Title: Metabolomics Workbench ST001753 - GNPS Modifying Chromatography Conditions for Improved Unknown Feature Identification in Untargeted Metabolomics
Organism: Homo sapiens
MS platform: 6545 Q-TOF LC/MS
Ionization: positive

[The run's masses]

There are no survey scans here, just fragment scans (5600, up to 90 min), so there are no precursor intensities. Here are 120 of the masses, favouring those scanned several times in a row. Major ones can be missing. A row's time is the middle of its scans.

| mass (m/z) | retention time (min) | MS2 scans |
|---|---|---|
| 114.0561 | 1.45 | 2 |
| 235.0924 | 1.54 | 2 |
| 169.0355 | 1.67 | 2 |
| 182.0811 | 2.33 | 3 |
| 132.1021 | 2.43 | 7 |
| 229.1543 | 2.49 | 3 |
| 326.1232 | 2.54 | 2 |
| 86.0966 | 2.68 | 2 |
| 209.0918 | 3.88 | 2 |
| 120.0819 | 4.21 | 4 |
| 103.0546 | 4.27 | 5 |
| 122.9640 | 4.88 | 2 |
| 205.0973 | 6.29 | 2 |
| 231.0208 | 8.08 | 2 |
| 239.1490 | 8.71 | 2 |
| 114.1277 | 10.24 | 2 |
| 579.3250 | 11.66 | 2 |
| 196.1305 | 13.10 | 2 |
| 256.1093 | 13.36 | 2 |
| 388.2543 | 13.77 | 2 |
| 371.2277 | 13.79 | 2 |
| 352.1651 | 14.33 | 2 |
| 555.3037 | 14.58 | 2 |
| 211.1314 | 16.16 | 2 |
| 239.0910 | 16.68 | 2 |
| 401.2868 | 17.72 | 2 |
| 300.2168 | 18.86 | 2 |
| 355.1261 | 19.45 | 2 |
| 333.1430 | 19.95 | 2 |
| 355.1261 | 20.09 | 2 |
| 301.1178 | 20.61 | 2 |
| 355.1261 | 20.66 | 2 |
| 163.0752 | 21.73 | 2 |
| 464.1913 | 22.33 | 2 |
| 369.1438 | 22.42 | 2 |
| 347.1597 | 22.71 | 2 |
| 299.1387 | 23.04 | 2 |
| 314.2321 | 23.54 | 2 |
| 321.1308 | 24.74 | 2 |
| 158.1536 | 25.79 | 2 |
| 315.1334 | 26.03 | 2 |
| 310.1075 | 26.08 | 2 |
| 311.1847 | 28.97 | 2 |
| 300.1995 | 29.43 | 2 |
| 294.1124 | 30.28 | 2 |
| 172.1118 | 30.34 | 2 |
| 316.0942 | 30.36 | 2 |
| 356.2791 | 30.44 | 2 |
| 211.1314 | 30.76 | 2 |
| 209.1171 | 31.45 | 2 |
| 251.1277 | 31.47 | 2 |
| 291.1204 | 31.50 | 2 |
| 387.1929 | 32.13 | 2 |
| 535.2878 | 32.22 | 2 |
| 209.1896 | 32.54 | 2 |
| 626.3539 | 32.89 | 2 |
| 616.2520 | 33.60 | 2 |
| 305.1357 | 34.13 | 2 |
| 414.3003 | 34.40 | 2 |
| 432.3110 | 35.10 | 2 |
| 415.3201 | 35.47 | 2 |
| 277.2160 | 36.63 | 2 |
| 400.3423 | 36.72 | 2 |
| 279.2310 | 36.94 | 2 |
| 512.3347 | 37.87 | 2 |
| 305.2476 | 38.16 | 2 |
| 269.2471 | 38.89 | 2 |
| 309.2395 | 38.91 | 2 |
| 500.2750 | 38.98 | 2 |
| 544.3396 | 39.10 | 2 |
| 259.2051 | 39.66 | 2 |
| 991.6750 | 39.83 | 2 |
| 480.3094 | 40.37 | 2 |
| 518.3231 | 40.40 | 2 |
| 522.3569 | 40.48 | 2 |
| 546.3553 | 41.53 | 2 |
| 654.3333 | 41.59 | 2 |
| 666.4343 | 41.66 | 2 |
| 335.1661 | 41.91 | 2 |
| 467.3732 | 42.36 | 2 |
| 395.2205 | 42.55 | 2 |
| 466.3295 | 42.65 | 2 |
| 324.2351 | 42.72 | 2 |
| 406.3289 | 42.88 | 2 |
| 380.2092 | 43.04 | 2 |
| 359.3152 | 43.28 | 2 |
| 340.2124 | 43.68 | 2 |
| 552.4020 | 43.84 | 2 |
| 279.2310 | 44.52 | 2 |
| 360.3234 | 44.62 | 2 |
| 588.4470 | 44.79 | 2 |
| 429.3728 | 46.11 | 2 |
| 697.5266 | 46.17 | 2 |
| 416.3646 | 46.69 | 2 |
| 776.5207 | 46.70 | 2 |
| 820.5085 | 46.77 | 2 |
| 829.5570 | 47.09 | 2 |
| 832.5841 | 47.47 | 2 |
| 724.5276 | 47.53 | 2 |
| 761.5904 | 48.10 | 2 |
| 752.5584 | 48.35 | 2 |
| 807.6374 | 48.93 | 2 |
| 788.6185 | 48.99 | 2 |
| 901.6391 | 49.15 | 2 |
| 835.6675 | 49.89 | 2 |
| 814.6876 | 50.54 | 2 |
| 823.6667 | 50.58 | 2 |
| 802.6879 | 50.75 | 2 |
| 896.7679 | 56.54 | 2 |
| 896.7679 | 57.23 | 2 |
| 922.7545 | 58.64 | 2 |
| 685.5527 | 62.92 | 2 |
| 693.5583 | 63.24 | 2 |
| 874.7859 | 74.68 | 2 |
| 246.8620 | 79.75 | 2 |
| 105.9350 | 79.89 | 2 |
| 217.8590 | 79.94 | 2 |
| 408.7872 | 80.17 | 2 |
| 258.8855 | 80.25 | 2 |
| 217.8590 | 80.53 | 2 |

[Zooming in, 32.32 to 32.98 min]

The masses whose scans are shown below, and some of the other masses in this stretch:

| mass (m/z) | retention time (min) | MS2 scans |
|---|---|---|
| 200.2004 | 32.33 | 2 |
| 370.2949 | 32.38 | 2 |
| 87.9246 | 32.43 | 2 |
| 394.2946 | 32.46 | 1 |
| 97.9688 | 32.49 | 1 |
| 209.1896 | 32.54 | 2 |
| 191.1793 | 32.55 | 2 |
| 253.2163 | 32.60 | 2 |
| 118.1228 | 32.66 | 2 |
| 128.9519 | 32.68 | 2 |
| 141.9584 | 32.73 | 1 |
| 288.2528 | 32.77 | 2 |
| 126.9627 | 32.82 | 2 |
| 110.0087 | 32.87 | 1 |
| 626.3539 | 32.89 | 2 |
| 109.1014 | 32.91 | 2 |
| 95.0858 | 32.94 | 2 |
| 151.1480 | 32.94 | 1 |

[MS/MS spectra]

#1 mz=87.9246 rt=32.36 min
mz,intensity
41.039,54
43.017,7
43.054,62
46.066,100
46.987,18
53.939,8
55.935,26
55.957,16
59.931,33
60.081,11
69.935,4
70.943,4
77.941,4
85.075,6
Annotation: Formula: undetermined. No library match.

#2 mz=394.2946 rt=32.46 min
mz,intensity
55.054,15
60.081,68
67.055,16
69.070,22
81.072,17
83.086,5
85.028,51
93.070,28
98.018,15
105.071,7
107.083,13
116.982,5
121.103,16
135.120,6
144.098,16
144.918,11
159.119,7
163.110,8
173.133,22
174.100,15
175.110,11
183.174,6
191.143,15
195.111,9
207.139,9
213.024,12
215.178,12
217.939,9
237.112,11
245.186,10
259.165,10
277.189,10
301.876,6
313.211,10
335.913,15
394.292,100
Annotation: Composition C23H40NO4+; not identified further. (p = 0.94).
Fragment ions:
- 55.054: C4H7+
- 60.081: C3H10N+
- 67.055: C5H7+
- 69.070: C5H9+
- 83.086: C6H11+
- 85.028: C4H5O2+
- 93.070: C7H9+
- 105.071: C8H9+
- 173.133: C13H17+
- 183.174: C12H23O+
- 191.143: C13H19O+
- 215.178: C16H23+
- 237.112: C13H17O4+
- 394.292: precursor

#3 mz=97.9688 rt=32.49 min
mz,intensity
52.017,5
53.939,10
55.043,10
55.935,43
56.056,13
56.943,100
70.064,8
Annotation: Reads as inorganic or metal-containing ion. (p = 0.80)

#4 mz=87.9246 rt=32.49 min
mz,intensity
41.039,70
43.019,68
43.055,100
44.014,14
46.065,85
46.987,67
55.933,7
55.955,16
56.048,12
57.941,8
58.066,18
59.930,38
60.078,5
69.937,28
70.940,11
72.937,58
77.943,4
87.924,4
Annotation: Losses from the precursor: CO to 59.930. Formula: undetermined. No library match.

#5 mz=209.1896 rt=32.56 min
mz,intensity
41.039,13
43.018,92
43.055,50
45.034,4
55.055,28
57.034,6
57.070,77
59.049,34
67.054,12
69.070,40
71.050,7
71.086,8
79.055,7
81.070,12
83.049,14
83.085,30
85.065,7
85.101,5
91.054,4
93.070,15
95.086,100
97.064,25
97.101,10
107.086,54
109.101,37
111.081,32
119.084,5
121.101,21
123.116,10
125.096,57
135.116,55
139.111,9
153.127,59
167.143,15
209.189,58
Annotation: Composition C14H25O+; not identified further. (p = 1.00).
Fragment ions:
- 41.039: C3H5+
- 43.018: C2H3O+
- 43.055: C3H7+
- 45.034: C2H5O+
- 55.055: C4H7+
- 57.034: C3H5O+
- 57.070: C4H9+
- 59.049: C3H7O+
- 67.054: C5H7+
- 69.070: C5H9+
- 71.050: C4H7O+
- 71.086: C5H11+
- 79.055: C6H7+
- 81.070: C6H9+
- 83.049: C5H7O+
- 83.085: C6H11+
- 85.065: C5H9O+
- 85.101: C6H13+
- 91.054: C7H7+
- 93.070: C7H9+
- 95.086: C7H11+
- 97.064: C6H9O+
- 97.101: C7H13+
- 107.086: C8H11+
- 109.101: C8H13+
- 111.081: C7H11O+ (C7H14 lost)
- 121.101: C9H13+ (C5H12O lost)
- 123.116: C9H15+ (C5H10O lost)
- 125.096: C8H13O+ (C6H12 lost)
- 135.116: C10H15+ (C4H10O lost)
- 139.111: C9H15O+ (C5H10 lost)
- 153.127: C10H17O+ (C4H8 lost)
- 167.143: C11H19O+ (C3H6 lost)
- 209.189: precursor

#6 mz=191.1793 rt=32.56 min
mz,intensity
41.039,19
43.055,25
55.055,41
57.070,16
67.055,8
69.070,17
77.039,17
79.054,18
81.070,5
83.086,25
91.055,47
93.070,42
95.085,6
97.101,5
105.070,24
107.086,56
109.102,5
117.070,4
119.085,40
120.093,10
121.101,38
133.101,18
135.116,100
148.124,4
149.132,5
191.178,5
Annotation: Composition C14H23+; not identified further. (p = 1.00).
Fragment ions:
- 41.039: C3H5+
- 43.055: C3H7+
- 55.055: C4H7+
- 57.070: C4H9+
- 67.055: C5H7+
- 69.070: C5H9+
- 77.039: C6H5+
- 79.054: C6H7+
- 81.070: C6H9+
- 83.086: C6H11+
- 91.055: C7H7+
- 93.070: C7H9+ (C7H14 lost)
- 95.085: C7H11+ (C7H12 lost)
- 97.101: C7H13+ (C7H10 lost)
- 105.070: C8H9+ (C6H14 lost)
- 107.086: C8H11+ (C6H12 lost)
- 109.102: C8H13+ (C6H10 lost)
- 119.085: C9H11+ (C5H12 lost)
- 121.101: C9H13+ (C5H10 lost)
- 133.101: C10H13+ (C4H10 lost)
- 135.116: C10H15+ (C4H8 lost)
- 149.132: C11H17+ (C3H6 lost)
- 191.178: precursor

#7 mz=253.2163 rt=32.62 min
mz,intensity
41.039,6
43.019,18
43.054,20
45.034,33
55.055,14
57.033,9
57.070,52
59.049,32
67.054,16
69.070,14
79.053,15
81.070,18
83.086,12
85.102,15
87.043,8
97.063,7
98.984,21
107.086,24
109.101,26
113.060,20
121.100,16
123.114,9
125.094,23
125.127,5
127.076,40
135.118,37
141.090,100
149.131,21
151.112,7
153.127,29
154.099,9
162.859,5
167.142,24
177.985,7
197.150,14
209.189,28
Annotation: Composition C16H29O2+; not identified further. (p = 1.00).
Fragment ions:
- 41.039: C3H5+
- 43.019: C2H3O+
- 43.054: C3H7+
- 45.034: C2H5O+
- 55.055: C4H7+
- 57.033: C3H5O+
- 57.070: C4H9+
- 59.049: C3H7O+
- 67.054: C5H7+
- 69.070: C5H9+
- 79.053: C6H7+
- 81.070: C6H9+
- 83.086: C6H11+
- 85.102: C6H13+
- 107.086: C8H11+
- 109.101: C8H13+
- 113.060: C6H9O2+
- 121.100: C9H13+
- 127.076: C7H11O2+
- 135.118: C10H15+
- 141.090: C8H13O2+
- 151.112: C10H15O+
- 153.127: C10H17O+
- 167.142: C11H19O+ (C5H10O lost)
- 209.189: C14H25O+ (C2H4O lost)

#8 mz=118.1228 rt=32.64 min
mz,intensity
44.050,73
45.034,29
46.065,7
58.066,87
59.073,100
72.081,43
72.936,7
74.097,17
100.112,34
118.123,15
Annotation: Likely N,N-Diethylethanolamine, CCN(CC)CCO (C6H15NO, [M+H]+). (p = 0.80).
Ranked candidates for C6H15NO [M+H]+:
- N,N-Diethylethanolamine, CCN(CC)CCO: 0.80
- other: 0.20
Fragment ions:
- 44.050: C2H6N+ (C4H10O lost)
- 45.034: C2H5O+ (C4H11N lost)
- 46.065: C2H8N+ (C4H8O lost)
- 58.066: C3H8N+ (C3H8O lost)
- 72.081: C4H10N+ (C2H6O lost)
- 74.097: C4H12N+ (C2H4O lost)
- 100.112: C6H14N+ (H2O lost)
- 118.123: precursor

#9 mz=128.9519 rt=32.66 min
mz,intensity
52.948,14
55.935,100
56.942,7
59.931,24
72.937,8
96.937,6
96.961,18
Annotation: Reads as inorganic or metal-containing ion. (p = 0.80)

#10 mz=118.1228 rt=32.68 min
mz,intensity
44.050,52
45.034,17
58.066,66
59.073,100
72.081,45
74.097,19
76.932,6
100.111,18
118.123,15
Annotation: Likely N,N-Diethylethanolamine, CCN(CC)CCO (C6H15NO, [M+H]+). (p = 0.80). Class: Organonitrogen compounds.
Ranked candidates for C6H15NO [M+H]+:
- N,N-Diethylethanolamine, CCN(CC)CCO: 0.80
- other: 0.20
Fragment ions:
- 44.050: C2H6N+ (C4H10O lost)
- 45.034: C2H5O+ (C4H11N lost)
- 58.066: C3H8N+ (C3H8O lost)
- 72.081: C4H10N+ (C2H6O lost)
- 74.097: C4H12N+ (C2H4O lost)
- 100.111: C6H14N+ (H2O lost)
- 118.123: precursor

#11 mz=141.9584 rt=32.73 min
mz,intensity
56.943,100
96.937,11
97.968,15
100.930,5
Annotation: Reads as inorganic or metal-containing ion. (p = 0.80)

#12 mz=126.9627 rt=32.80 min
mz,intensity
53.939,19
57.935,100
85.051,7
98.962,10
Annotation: Reads as inorganic or metal-containing ion. (p = 0.80)

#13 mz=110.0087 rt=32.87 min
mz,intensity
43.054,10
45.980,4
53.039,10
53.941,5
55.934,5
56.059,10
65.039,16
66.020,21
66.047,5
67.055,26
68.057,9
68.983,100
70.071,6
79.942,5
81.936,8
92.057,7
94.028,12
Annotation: Formula: undetermined. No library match.

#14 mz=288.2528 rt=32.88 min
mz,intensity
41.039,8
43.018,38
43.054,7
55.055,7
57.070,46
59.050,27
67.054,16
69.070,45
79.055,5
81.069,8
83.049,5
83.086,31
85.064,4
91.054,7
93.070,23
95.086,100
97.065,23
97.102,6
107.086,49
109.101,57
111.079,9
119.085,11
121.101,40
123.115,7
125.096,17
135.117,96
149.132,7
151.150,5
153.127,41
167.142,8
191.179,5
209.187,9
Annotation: Ion C16H34NO3+, likely [M+NH4]+ of C16H30O3; structure open. (p = 0.89).
Ranked candidates for C16H30O3 [M+NH4]+:
- 7-(2-hydroxyethoxy)-2,4,7,9-tetramethyldec-5-yn-4-ol, CC(C)CC(C)(O)C#CC(C)(CC(C)C)OCCO: 0.18
- other: 0.82
Fragment ions:
- 41.039: C3H5+
- 43.018: C2H3O+
- 43.054: C3H7+
- 55.055: C4H7+
- 57.070: C4H9+
- 59.050: C3H7O+
- 67.054: C5H7+
- 69.070: C5H9+
- 79.055: C6H7+
- 81.069: C6H9+
- 83.049: C5H7O+
- 83.086: C6H11+
- 85.064: C5H9O+
- 91.054: C7H7+
- 93.070: C7H9+
- 95.086: C7H11+
- 97.065: C6H9O+
- 97.102: C7H13+
- 107.086: C8H11+
- 109.101: C8H13+
- 111.079: C7H11O+
- 119.085: C9H11+
- 121.101: C9H13+
- 125.096: C8H13O+
- 135.117: C10H15+
- 149.132: C11H17+
- 153.127: C10H17O+
- 191.179: C14H23+

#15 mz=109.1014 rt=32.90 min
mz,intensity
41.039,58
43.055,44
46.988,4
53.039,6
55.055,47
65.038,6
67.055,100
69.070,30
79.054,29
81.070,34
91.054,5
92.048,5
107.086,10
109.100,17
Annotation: Composition C8H13+; not identified further. (p = 0.99).
Fragment ions:
- 41.039: C3H5+ (C5H8 lost)
- 43.055: C3H7+ (C5H6 lost)
- 53.039: C4H5+ (C4H8 lost)
- 55.055: C4H7+ (C4H6 lost)
- 65.038: C5H5+ (C3H8 lost)
- 67.055: C5H7+ (C3H6 lost)
- 69.070: C5H9+ (C3H4 lost)
- 79.054: C6H7+ (C2H6 lost)
- 81.070: C6H9+ (C2H4 lost)
- 109.100: precursor

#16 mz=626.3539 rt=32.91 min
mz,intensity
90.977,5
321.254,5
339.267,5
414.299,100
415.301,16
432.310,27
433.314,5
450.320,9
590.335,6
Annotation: Ion C32H52NO11+, likely [M+H]+ of C32H51NO11; structure open. (p = 0.94). Class: Steroids and steroid derivatives.
Ranked candidates for C32H51NO11 [M+H]+:
- CC(CCC(=O)NCC(=O)O)C1CCC2C3CCC4CC(OC5OC(C(=O)O)C(O)C(O)C5O)CCC4(C)C3CC(O)C12C (in silico): 0.17
- Glycochenodeoxycholic acid 3-glucuronide, CC(CCC(=O)NCC(=O)O)C1CCC2C3C(O)CC4CC(OC5OC(C(=O)O)C(O)C(O)C5O)CCC4(C)C3CCC12C: 0.15
- other: 0.68
Fragment ions:
- 339.267: C24H35O+
- 414.299: C26H40NO3+
- 432.310: C26H42NO4+
- 450.320: C26H44NO5+
- 590.335: C32H48NO9+ (2 H2O lost)

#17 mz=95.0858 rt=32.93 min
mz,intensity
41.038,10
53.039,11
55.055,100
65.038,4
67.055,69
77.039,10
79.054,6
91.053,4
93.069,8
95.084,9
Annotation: Composition C7H11+; not identified further. (p = 1.00).
Fragment ions:
- 41.038: C3H5+ (C4H6 lost)
- 53.039: C4H5+ (C3H6 lost)
- 55.055: C4H7+ (C3H4 lost)
- 65.038: C5H5+ (C2H6 lost)
- 67.055: C5H7+ (C2H4 lost)
- 79.054: C6H7+ (CH4 lost)
- 95.084: precursor

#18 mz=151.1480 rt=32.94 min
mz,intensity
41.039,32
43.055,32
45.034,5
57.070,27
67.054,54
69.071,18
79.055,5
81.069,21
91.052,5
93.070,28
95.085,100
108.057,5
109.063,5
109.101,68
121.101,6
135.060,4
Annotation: Composition C11H19+; not identified further. (p = 1.00).
Fragment ions:
- 41.039: C3H5+
- 43.055: C3H7+
- 57.070: C4H9+ (C7H10 lost)
- 67.054: C5H7+ (C6H12 lost)
- 69.071: C5H9+ (C6H10 lost)
- 79.055: C6H7+ (C5H12 lost)
- 81.069: C6H9+ (C5H10 lost)
- 93.070: C7H9+ (C4H10 lost)
- 95.085: C7H11+ (C4H8 lost)
- 109.101: C8H13+ (C3H6 lost)
- 121.101: C9H13+ (C2H6 lost)

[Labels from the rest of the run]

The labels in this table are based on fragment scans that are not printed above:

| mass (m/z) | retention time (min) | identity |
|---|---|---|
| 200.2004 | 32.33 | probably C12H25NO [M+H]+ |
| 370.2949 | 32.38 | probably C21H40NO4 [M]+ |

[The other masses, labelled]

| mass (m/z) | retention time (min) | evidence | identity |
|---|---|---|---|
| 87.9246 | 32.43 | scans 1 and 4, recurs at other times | unlabelled (perhaps background, or a peak's tail) |
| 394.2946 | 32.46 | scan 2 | C23H40NO4+ |
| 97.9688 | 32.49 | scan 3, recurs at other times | probably an inorganic or metal-containing ion (perhaps background, or a peak's tail) |
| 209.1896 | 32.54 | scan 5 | C14H25O+ |
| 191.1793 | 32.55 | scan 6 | C14H23+ |
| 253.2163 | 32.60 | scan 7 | C16H29O2+ |
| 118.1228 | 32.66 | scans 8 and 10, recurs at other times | likely N,N-Diethylethanolamine, C6H15NO [M+H]+, usually a lab contaminant (perhaps background, or a peak's tail) |
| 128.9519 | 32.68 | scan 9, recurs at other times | probably an inorganic or metal-containing ion (perhaps background, or a peak's tail) |
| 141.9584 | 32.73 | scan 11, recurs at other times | probably an inorganic or metal-containing ion (perhaps background, or a peak's tail) |
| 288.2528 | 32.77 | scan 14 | probably C16H30O3 [M+NH4]+ |
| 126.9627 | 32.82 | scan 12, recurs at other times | probably an inorganic or metal-containing ion (perhaps background, or a peak's tail) |
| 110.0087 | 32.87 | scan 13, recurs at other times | unlabelled (perhaps background, or a peak's tail) |
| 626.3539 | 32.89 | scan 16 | probably C32H51NO11 [M+H]+ |
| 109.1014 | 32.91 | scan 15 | C8H13+ |
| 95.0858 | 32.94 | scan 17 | C7H11+ |
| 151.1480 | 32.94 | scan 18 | C11H19+ |